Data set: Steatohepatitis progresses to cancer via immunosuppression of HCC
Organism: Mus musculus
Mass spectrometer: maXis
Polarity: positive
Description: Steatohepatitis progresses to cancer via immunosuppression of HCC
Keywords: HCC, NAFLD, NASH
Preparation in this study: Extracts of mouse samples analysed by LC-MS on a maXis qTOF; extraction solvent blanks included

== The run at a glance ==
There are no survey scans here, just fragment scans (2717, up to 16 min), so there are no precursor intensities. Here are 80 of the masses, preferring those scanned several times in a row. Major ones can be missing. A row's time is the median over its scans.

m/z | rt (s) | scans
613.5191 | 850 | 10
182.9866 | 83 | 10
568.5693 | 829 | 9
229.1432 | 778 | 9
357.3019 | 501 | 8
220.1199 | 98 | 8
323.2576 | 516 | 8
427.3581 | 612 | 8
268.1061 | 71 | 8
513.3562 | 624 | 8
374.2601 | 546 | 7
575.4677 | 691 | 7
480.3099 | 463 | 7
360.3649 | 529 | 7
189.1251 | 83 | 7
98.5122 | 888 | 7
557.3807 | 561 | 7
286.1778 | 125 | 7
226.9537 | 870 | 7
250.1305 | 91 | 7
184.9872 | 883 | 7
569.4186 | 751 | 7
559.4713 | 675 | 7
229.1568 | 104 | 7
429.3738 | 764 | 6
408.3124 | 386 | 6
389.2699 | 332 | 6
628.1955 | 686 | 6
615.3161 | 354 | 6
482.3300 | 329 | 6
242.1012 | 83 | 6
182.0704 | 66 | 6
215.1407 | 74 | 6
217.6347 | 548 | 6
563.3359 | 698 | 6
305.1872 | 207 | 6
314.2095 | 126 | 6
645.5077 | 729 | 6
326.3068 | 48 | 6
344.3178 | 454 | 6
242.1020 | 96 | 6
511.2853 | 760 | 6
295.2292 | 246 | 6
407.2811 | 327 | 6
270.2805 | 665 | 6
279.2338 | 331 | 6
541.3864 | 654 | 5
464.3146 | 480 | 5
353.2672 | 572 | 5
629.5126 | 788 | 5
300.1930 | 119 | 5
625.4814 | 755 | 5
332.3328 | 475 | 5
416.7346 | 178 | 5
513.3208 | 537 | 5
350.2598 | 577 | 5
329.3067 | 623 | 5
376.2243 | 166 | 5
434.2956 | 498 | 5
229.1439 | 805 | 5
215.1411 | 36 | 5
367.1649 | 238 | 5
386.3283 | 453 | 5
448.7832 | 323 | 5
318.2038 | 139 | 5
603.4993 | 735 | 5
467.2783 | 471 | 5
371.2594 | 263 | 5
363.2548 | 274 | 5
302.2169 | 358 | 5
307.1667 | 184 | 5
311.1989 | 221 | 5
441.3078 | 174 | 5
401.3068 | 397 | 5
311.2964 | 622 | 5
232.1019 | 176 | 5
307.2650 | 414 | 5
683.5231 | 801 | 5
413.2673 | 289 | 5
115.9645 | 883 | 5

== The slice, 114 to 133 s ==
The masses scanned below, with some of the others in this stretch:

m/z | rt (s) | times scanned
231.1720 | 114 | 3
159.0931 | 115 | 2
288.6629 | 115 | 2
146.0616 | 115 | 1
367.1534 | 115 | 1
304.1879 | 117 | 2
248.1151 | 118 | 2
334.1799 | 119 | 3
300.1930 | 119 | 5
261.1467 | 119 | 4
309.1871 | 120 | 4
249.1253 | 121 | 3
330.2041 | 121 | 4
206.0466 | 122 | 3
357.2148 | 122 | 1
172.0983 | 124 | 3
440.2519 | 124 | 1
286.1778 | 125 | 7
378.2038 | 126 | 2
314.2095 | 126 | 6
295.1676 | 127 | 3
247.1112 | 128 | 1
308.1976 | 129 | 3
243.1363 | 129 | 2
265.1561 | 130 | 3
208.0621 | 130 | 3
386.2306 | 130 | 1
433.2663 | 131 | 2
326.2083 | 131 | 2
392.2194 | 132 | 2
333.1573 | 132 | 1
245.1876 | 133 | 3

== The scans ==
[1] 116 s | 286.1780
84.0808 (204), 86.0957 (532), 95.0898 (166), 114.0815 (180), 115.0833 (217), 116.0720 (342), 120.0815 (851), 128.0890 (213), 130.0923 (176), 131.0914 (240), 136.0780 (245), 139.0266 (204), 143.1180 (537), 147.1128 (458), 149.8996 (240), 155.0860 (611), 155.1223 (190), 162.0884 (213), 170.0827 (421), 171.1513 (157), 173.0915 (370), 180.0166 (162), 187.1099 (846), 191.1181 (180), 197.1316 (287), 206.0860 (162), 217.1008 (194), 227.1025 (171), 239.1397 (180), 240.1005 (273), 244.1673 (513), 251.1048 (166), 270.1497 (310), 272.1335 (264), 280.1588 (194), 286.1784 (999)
Likely formula C13H23N3O4 ([M+H]+, ion C13H24N3O4+). A better scan would help confirm this.
Possible structures for C13H23N3O4 [M+H]+ (probability): 0.28 CC(C)CC(N)C(=O)NCC(=O)N1CCCC1C(=O)O | 0.07 Ile-Gly-Pro, CCC(C)C(N)C(=O)NCC(=O)N1CCCC1C(=O)O | 0.06 Gly-Ile-Pro, CCC(C)C(NC(=O)CN)C(=O)N1CCCC1C(=O)O | 0.04 Gly-Leu-Pro, CC(C)CC(NC(=O)CN)C(=O)N1CCCC1C(=O)O | 0.55 other
Peaks: 84.0808 C5H10N+ | 86.0957 C5H12N+ | 116.0720 C5H10NO2+ loss of C8H14N2O2 | 120.0815 C8H10N+ loss of C5H14N2O4 | 143.1180 C7H15N2O+ loss of C6H9NO3 | 147.1128 C6H15N2O2+ loss of C7H9NO2 | 155.0860 C12H11+ | 162.0884 C5H12N3O3+ loss of C8H12O | 170.0827 C8H12NO3+ loss of C5H12N2O | 171.1513 C9H19N2O+ loss of C4H5NO3 | 173.0915 C7H13N2O3+ loss of C6H11NO | 187.1099 C8H15N2O3+ loss of C5H9NO | 191.1181 C11H15N2O+ | 227.1025 C10H15N2O4+ loss of C3H9N | 239.1397 C12H19N2O3+ loss of CH5NO | 244.1673 C11H22N3O3+ loss of C2H2O | 286.1784 precursor

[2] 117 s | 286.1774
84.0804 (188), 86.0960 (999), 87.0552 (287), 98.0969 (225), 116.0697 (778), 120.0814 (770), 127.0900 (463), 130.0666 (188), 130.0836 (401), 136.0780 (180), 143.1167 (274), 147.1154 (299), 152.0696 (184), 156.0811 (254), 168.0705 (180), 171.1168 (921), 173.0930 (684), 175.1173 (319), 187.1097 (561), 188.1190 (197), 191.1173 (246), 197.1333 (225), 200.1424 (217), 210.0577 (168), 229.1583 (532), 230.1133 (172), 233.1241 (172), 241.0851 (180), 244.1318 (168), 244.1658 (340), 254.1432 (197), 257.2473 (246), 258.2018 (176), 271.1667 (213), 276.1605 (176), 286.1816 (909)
Losses from the precursor: C2H2O to 244.1658, C3H6 to 244.1318. By mass alone: 120.0814 C8H10N+, 98.0969 C6H12N+, 87.0552 C3H7N2O+, 86.0960 C5H12N+, 84.0804 C5H10N+.

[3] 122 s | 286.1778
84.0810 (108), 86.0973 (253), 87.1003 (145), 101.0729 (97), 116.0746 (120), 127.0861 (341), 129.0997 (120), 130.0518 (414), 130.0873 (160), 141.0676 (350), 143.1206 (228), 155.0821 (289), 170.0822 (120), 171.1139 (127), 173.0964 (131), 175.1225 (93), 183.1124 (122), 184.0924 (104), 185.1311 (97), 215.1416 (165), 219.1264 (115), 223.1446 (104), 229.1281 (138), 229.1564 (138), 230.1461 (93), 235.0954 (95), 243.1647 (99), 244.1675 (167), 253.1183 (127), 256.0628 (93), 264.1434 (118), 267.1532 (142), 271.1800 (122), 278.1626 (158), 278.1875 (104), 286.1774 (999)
Likely formula C13H23N3O4 ([M+H]+, ion C13H24N3O4+). A better scan would help confirm this.
Possible structures for C13H23N3O4 [M+H]+ (probability): 0.07 Gly-Leu-Pro, CC(C)CC(NC(=O)CN)C(=O)N1CCCC1C(=O)O | 0.05 Gly-Ile-Pro, CCC(C)C(NC(=O)CN)C(=O)N1CCCC1C(=O)O | 0.88 other
Peaks: 84.0810 C5H10N+ | 86.0973 C5H12N+ | 101.0729 C4H9N2O+ loss of C9H15NO3 | 127.0861 C6H11N2O+ loss of C7H13NO3 | 130.0518 C5H8NO3+ loss of C8H16N2O | 130.0873 C6H12NO2+ loss of C7H12N2O2 | 141.0676 C6H9N2O2+ loss of C7H15NO2 | 155.0821 C7H11N2O2+ loss of C6H13NO2 | 170.0822 C8H12NO3+ loss of C5H12N2O | 171.1139 C8H15N2O2+ loss of C5H9NO2 | 173.0964 C12H13O+ | 175.1225 C11H15N2+ | 183.1124 C9H15N2O2+ loss of C4H9NO2 | 185.1311 C9H17N2O2+ loss of C4H7NO2 | 215.1416 C10H19N2O3+ loss of C3H5NO | 223.1446 C12H19N2O2+ loss of CH5NO2 | 229.1564 C11H21N2O3+ loss of C2H3NO | 244.1675 C11H22N3O3+ loss of C2H2O | 286.1774 precursor

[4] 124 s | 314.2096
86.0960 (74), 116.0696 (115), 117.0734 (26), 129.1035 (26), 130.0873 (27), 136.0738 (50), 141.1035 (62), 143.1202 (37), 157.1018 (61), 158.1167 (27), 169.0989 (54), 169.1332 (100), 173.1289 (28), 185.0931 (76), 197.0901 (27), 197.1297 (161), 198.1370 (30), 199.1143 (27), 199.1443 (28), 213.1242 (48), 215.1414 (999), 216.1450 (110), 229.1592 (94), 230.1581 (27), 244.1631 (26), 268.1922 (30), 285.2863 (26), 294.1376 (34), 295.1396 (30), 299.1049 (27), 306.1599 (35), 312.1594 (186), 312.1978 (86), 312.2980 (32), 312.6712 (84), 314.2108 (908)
Likely formula C15H27N3O4 ([M+H]+, ion C15H28N3O4+).
Peaks: 86.0960 C5H12N+ | 141.1035 C7H13N2O+ loss of C8H15NO3 | 157.1018 C12H13+ | 169.0989 C8H13N2O2+ loss of C7H15NO2 | 169.1332 C9H17N2O+ loss of C6H11NO3 | 185.0931 C8H13N2O3+ loss of C7H15NO | 197.1297 C10H17N2O2+ loss of C5H11NO2 | 213.1242 C10H17N2O3+ loss of C5H11NO | 215.1414 C10H19N2O3+ loss of C5H9NO | 314.2108 precursor

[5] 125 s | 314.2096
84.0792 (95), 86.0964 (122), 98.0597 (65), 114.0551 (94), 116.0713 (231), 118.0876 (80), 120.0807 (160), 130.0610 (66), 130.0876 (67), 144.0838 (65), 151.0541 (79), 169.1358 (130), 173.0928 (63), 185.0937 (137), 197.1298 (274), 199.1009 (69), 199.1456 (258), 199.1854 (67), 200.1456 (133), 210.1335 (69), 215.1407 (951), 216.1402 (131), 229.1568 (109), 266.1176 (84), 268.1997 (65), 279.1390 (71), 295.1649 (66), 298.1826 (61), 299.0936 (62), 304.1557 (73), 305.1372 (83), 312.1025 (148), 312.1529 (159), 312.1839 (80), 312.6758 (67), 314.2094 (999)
Likely formula C15H27N3O4 ([M+H]+, ion C15H28N3O4+).
Possible structures for C15H27N3O4 [M+H]+ (probability): 0.35 Val-Pro-Val, CC(C)C(N)C(=O)N1CCCC1C(=O)NC(C(=O)O)C(C)C | 0.06 Val-Val-Pro, CC(C)C(N)C(=O)NC(C(=O)N1CCCC1C(=O)O)C(C)C | 0.59 other
Peaks: 86.0964 C5H12N+ | 98.0597 C5H8NO+ | 114.0551 C5H8NO2+ | 116.0713 C5H10NO2+ loss of C10H18N2O2 | 118.0876 C5H12NO2+ loss of C10H16N2O2 | 120.0807 C8H10N+ loss of C7H18N2O4 | 130.0610 C4H8N3O2+ loss of C11H20O2 | 130.0876 C6H12NO2+ loss of C9H16N2O2 | 151.0541 C12H7+ | 169.1358 C9H17N2O+ loss of C6H11NO3 | 173.0928 C7H13N2O3+ loss of C8H15NO | 185.0937 C8H13N2O3+ loss of C7H15NO | 197.1298 C10H17N2O2+ loss of C5H11NO2 | 199.1456 C10H19N2O2+ loss of C5H9NO2 | 200.1456 C14H18N+ | 215.1407 C10H19N2O3+ loss of C5H9NO | 216.1402 C14H18NO+ | 229.1568 C11H21N2O3+ loss of C4H7NO | 314.2094 precursor

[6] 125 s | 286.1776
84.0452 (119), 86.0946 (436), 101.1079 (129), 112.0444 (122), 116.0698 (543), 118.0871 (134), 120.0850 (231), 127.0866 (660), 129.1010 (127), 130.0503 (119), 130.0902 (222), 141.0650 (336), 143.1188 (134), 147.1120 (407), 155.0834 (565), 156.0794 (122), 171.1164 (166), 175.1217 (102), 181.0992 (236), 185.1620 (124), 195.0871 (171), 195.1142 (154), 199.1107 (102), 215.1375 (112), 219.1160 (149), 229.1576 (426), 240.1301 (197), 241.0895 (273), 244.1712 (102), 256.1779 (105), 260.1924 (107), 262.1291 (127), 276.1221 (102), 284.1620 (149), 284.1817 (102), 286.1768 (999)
Ion formula C13H24N3O4+; adduct and structure open. A better scan would help confirm this.

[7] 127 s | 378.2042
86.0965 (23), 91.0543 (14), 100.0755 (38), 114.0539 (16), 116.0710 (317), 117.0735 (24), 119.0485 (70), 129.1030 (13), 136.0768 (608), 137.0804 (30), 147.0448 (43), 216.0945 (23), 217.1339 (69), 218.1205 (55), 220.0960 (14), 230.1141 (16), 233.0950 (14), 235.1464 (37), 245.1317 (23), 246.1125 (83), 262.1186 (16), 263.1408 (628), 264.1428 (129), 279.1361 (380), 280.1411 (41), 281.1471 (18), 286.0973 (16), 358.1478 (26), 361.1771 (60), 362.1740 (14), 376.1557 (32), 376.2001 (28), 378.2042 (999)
Tentatively Val-Tyr-Pro, CC(C)C(N)C(=O)NC(Cc1ccc(O)cc1)C(=O)N1CCCC1C(=O)O or a related isomer (C19H27N3O5, [M+H]+). Likely class: Carboxylic acids and derivatives.
Possible structures for C19H27N3O5 [M+H]+ (probability): 0.13 Val-Tyr-Pro, CC(C)C(N)C(=O)NC(Cc1ccc(O)cc1)C(=O)N1CCCC1C(=O)O | 0.11 NCCCCC(=O)NC(Cc1ccc(O)cc1)C(=O)N1CCCC1C(=O)O (in silico) | 0.07 Tyr-Val-Pro, CC(C)C(NC(=O)C(N)Cc1ccc(O)cc1)C(=O)N1CCCC1C(=O)O | 0.69 other
Peaks: 100.0755 C5H10NO+ | 116.0710 C5H10NO2+ | 136.0768 C8H10NO+ | 147.0448 C9H7O2+ | 217.1339 C13H17N2O+ loss of C6H11NO4 | 218.1205 C13H16NO2+ loss of C6H12N2O3 | 235.1464 C13H19N2O2+ loss of C6H9NO3 | 246.1125 C14H16NO3+ loss of C5H12N2O2 | 263.1408 C14H19N2O3+ loss of C5H9NO2 | 279.1361 C14H19N2O4+ loss of C5H9NO | 361.1771 C19H25N2O5+ loss of NH3 | 378.2042 precursor

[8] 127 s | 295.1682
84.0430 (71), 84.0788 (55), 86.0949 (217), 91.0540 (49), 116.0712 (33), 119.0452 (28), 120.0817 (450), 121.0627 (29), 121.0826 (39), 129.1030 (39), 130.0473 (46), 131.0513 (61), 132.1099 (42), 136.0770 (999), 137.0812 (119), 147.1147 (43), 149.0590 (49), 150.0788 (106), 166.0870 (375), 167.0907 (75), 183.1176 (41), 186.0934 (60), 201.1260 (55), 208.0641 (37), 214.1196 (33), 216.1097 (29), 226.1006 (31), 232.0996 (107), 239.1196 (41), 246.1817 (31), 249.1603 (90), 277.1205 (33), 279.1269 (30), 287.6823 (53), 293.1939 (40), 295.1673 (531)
Likely formula C15H22N2O4 ([M+H]+, ion C15H23N2O4+). Likely class: Carboxylic acids and derivatives.
Possible structures for C15H22N2O4 [M+H]+ (probability): 0.14 H-Tyr-Ile-OH, CCC(C)C(NC(=O)C(N)Cc1ccc(O)cc1)C(=O)O | 0.13 H-Tyr-Leu-OH, CC(C)CC(NC(=O)C(N)Cc1ccc(O)cc1)C(=O)O | 0.73 other
Peaks: 91.0540 C7H7+ | 120.0817 C8H10N+ loss of C7H13NO4 | 131.0513 C9H7O+ loss of C6H16N2O3 | 136.0770 C8H10NO+ loss of C7H13NO3 | 147.1147 C6H15N2O2+ loss of C9H8O2 | 166.0870 C9H12NO2+ loss of C6H11NO2 | 183.1176 C14H15+ | 186.0934 C12H12NO+ | 201.1260 C9H17N2O3+ loss of C6H6O | 232.0996 C13H14NO3+ | 249.1603 C14H21N2O2+ loss of CH2O2 | 295.1673 precursor

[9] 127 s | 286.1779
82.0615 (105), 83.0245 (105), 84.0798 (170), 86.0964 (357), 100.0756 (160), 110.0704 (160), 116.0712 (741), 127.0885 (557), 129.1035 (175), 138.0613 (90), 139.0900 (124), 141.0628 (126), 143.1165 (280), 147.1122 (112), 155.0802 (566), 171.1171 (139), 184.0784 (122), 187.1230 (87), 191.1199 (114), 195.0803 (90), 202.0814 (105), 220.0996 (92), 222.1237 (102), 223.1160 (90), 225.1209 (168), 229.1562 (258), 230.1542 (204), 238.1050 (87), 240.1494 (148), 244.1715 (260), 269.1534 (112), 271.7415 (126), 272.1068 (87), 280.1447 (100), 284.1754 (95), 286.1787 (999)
Likely formula C13H23N3O4 ([M+H]+, ion C13H24N3O4+).
Possible structures for C13H23N3O4 [M+H]+ (probability): 0.19 CC(C)CC(N)C(=O)NCC(=O)N1CCCC1C(=O)O | 0.11 Ile-Gly-Pro, CCC(C)C(N)C(=O)NCC(=O)N1CCCC1C(=O)O | 0.10 Gly-Leu-Pro, CC(C)CC(NC(=O)CN)C(=O)N1CCCC1C(=O)O | 0.09 Gly-Ile-Pro, CCC(C)C(NC(=O)CN)C(=O)N1CCCC1C(=O)O | 0.04 Ala-Val-Pro, CC(N)C(=O)NC(C(=O)N1CCCC1C(=O)O)C(C)C | 0.47 other
Peaks: 83.0245 C3H3N2O+ | 84.0798 C5H10N+ | 86.0964 C5H12N+ | 100.0756 C5H10NO+ loss of C8H14N2O3 | 110.0704 C5H8N3+ loss of C8H16O4 | 116.0712 C5H10NO2+ loss of C8H14N2O2 | 127.0885 C6H11N2O+ loss of C7H13NO3 | 129.1035 C6H13N2O+ loss of C7H11NO3 | 147.1122 C6H15N2O2+ loss of C7H9NO2 | 187.1230 C12H15N2+ | 191.1199 C11H15N2O+ | 222.1237 C11H16N3O2+ | 229.1562 C11H21N2O3+ loss of C2H3NO | 269.1534 C13H21N2O4+ loss of NH3 | 286.1787 precursor

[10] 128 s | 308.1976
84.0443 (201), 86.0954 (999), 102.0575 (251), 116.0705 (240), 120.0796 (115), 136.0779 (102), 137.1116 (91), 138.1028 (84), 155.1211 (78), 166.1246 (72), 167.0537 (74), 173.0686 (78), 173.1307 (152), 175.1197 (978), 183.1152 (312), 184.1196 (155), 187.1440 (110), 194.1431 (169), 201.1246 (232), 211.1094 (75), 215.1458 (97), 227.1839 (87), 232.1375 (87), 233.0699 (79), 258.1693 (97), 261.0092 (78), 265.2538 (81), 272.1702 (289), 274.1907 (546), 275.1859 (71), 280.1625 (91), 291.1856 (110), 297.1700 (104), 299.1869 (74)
Ion formula probably C16H26N3O3+.
Peaks: 84.0443 C4H6NO+ | 116.0705 C5H10NO2+ loss of C11H16N2O | 136.0779 C8H10NO+ loss of C8H16N2O2 | 138.1028 C7H12N3+ loss of C9H14O3 | 166.1246 C10H16NO+ loss of C6H10N2O2 | 173.1307 C8H17N2O2+ loss of C8H9NO | 183.1152 C9H15N2O2+ loss of C7H11NO | 187.1440 C9H19N2O2+ loss of C7H7NO | 201.1246 C9H17N2O3+ loss of C7H9N | 211.1094 C10H15N2O3+ loss of C6H11N | 215.1458 C15H19O+ loss of CH7N3O2

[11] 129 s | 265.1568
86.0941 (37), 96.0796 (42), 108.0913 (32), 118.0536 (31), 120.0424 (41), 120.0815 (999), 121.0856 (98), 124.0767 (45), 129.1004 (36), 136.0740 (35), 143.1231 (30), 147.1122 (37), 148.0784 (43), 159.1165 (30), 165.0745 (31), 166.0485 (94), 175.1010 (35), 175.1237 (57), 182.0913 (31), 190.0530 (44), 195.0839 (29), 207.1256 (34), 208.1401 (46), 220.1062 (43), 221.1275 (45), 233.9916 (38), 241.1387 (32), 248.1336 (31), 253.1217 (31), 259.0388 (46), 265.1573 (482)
Likely formula C14H20N2O3 ([M+H]+, ion C14H21N2O3+). Likely class: Carboxylic acids and derivatives.
Peaks: 120.0815 C8H10N+ loss of C6H11NO3 | 124.0767 C7H10NO+ loss of C7H11NO2 | 175.1237 C11H15N2+ loss of C3H6O3 | 265.1573 precursor

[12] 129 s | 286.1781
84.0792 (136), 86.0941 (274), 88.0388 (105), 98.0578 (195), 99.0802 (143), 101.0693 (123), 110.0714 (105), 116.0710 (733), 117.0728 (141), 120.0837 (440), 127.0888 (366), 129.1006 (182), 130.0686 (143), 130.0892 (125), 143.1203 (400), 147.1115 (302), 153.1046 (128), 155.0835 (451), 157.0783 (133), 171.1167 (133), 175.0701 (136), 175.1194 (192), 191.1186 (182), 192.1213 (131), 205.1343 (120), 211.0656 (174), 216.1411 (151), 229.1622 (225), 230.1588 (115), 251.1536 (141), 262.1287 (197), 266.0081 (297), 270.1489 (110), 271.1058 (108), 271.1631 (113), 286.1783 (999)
Ion formula probably C13H24N3O4+.

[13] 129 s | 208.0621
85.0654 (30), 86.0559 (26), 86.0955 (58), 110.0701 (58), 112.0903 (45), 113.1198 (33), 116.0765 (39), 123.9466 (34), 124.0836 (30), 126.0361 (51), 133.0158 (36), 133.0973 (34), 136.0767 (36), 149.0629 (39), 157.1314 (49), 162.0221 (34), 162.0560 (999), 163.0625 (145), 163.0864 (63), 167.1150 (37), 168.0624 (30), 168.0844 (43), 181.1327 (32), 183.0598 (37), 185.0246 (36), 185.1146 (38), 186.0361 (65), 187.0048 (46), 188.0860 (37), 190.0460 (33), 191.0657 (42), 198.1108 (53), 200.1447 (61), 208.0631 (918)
Likely formula C10H9NO4 ([M+H]+, ion C10H10NO4+). A better scan would help confirm this.
Possible structures for C10H9NO4 [M+H]+ (probability): 0.07 2-(6-hydroxy-2-oxo-1,3-dihydroindol-3-yl)acetic acid, O=C(O)CC1C(=O)Nc2cc(O)ccc21 | 0.06 2-(7-hydroxy-2-oxo-1,3-dihydroindol-3-yl)acetic acid, O=C(O)CC1C(=O)Nc2c(O)cccc21 | 0.04 2-(5-hydroxy-2-oxo-1,3-dihydroindol-3-yl)acetic acid, O=C(O)CC1C(=O)Nc2ccc(O)cc21 (in silico) | 0.83 other
Peaks: 162.0560 C9H8NO2+ loss of CH2O2 | 208.0631 precursor

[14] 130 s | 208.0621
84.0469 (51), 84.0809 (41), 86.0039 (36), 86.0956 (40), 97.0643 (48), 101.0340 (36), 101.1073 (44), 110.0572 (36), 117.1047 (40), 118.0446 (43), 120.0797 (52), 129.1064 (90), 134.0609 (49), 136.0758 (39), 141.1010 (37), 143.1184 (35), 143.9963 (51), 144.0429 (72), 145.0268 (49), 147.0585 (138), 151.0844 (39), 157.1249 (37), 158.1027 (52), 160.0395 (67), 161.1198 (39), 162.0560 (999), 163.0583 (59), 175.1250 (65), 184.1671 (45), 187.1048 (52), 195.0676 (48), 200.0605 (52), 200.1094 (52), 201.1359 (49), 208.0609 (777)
Ion formula probably C10H10NO4+.
Peaks: 134.0609 C8H8NO+ loss of C2H2O3 | 160.0395 C9H6NO2+ loss of CH4O2 | 162.0560 C9H8NO2+ loss of CH2O2 | 208.0609 precursor

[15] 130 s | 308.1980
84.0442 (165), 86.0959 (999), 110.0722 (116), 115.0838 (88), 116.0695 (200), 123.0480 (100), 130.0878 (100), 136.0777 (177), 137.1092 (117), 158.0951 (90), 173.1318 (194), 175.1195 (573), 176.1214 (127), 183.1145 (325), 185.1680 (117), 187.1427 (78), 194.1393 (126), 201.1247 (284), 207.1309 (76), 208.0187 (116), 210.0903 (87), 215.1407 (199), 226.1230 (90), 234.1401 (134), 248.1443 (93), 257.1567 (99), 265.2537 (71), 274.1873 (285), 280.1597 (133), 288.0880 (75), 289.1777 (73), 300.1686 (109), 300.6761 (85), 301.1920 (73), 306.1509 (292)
Likely formula C16H25N3O3 ([M+H]+, ion C16H26N3O3+). A better scan would help confirm this.
Peaks: 84.0442 C4H6NO+ | 86.0959 C5H12N+ | 110.0722 C5H8N3+ loss of C11H18O3 | 130.0878 C6H12NO2+ loss of C10H14N2O | 136.0777 C8H10NO+ loss of C8H16N2O2 | 137.1092 C8H13N2+ loss of C8H13NO3 | 173.1318 C13H17+ loss of C3H9N3O3 | 183.1145 C9H15N2O2+ loss of C7H11NO | 201.1247 C9H17N2O3+ loss of C7H9N | 210.0903 C9H12N3O3+ loss of C7H14 | 215.1407 C10H19N2O3+ loss of C6H7N | 226.1230 C15H16NO+

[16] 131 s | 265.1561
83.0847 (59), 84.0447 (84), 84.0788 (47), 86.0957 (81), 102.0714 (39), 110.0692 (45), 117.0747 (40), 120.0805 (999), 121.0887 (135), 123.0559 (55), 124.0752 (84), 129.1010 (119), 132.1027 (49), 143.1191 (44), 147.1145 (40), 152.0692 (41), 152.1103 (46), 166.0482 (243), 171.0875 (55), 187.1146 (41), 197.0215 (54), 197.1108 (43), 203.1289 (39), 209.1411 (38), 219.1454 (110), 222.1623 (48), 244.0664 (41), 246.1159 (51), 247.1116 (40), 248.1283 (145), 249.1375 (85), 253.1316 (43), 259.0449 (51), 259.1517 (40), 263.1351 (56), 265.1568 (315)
Likely formula C14H20N2O3 ([M+H]+, ion C14H21N2O3+). Likely class: Carboxylic acids and derivatives.
Possible structures for C14H20N2O3 [M+H]+ (probability): 0.20 Phenylalanylvaline, CC(C)C(NC(=O)C(N)Cc1ccccc1)C(=O)O | 0.80 other
Peaks: 83.0847 C6H11+ loss of C8H10N2O3 | 84.0447 C4H6NO+ loss of C10H15NO2 | 86.0957 C5H12N+ loss of C9H9NO3 | 120.0805 C8H10N+ loss of C6H11NO3 | 123.0559 C6H7N2O+ loss of C8H14O2 | 124.0752 C7H10NO+ loss of C7H11NO2 | 132.1027 C6H14NO2+ loss of C8H7NO | 143.1191 C7H15N2O+ loss of C7H6O2 | 147.1145 C6H15N2O2+ loss of C8H6O | 248.1283 C14H18NO3+ loss of NH3 | 265.1568 precursor

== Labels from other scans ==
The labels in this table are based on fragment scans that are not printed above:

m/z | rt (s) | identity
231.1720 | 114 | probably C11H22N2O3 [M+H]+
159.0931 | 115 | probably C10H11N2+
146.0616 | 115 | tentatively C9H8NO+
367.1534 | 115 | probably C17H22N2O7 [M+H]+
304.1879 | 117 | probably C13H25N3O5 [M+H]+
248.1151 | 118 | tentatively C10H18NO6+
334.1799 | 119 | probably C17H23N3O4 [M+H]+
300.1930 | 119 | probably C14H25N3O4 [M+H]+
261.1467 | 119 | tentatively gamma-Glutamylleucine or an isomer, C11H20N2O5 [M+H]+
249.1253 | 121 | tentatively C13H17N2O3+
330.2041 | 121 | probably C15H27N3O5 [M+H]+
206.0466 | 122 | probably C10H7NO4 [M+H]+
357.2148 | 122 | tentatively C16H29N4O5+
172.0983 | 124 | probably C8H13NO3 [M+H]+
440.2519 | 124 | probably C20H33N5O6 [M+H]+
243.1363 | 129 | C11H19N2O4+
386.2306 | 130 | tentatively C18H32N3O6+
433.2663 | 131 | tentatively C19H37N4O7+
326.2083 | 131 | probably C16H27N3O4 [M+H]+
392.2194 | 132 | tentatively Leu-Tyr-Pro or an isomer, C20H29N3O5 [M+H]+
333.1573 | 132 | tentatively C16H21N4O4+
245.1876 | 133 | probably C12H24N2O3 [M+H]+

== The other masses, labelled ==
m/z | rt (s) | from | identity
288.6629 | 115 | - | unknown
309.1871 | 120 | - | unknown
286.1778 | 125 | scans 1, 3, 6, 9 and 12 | probably C13H23N3O4 [M+H]+
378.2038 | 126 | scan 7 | tentatively Val-Tyr-Pro or an isomer, C19H27N3O5 [M+H]+
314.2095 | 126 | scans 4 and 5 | probably C15H27N3O4 [M+H]+
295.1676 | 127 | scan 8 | probably C15H22N2O4 [M+H]+
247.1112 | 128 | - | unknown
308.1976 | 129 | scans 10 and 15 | probably C16H25N3O3 [M+H]+
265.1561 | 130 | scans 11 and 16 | probably C14H20N2O3 [M+H]+
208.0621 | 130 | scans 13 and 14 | probably C10H9NO4 [M+H]+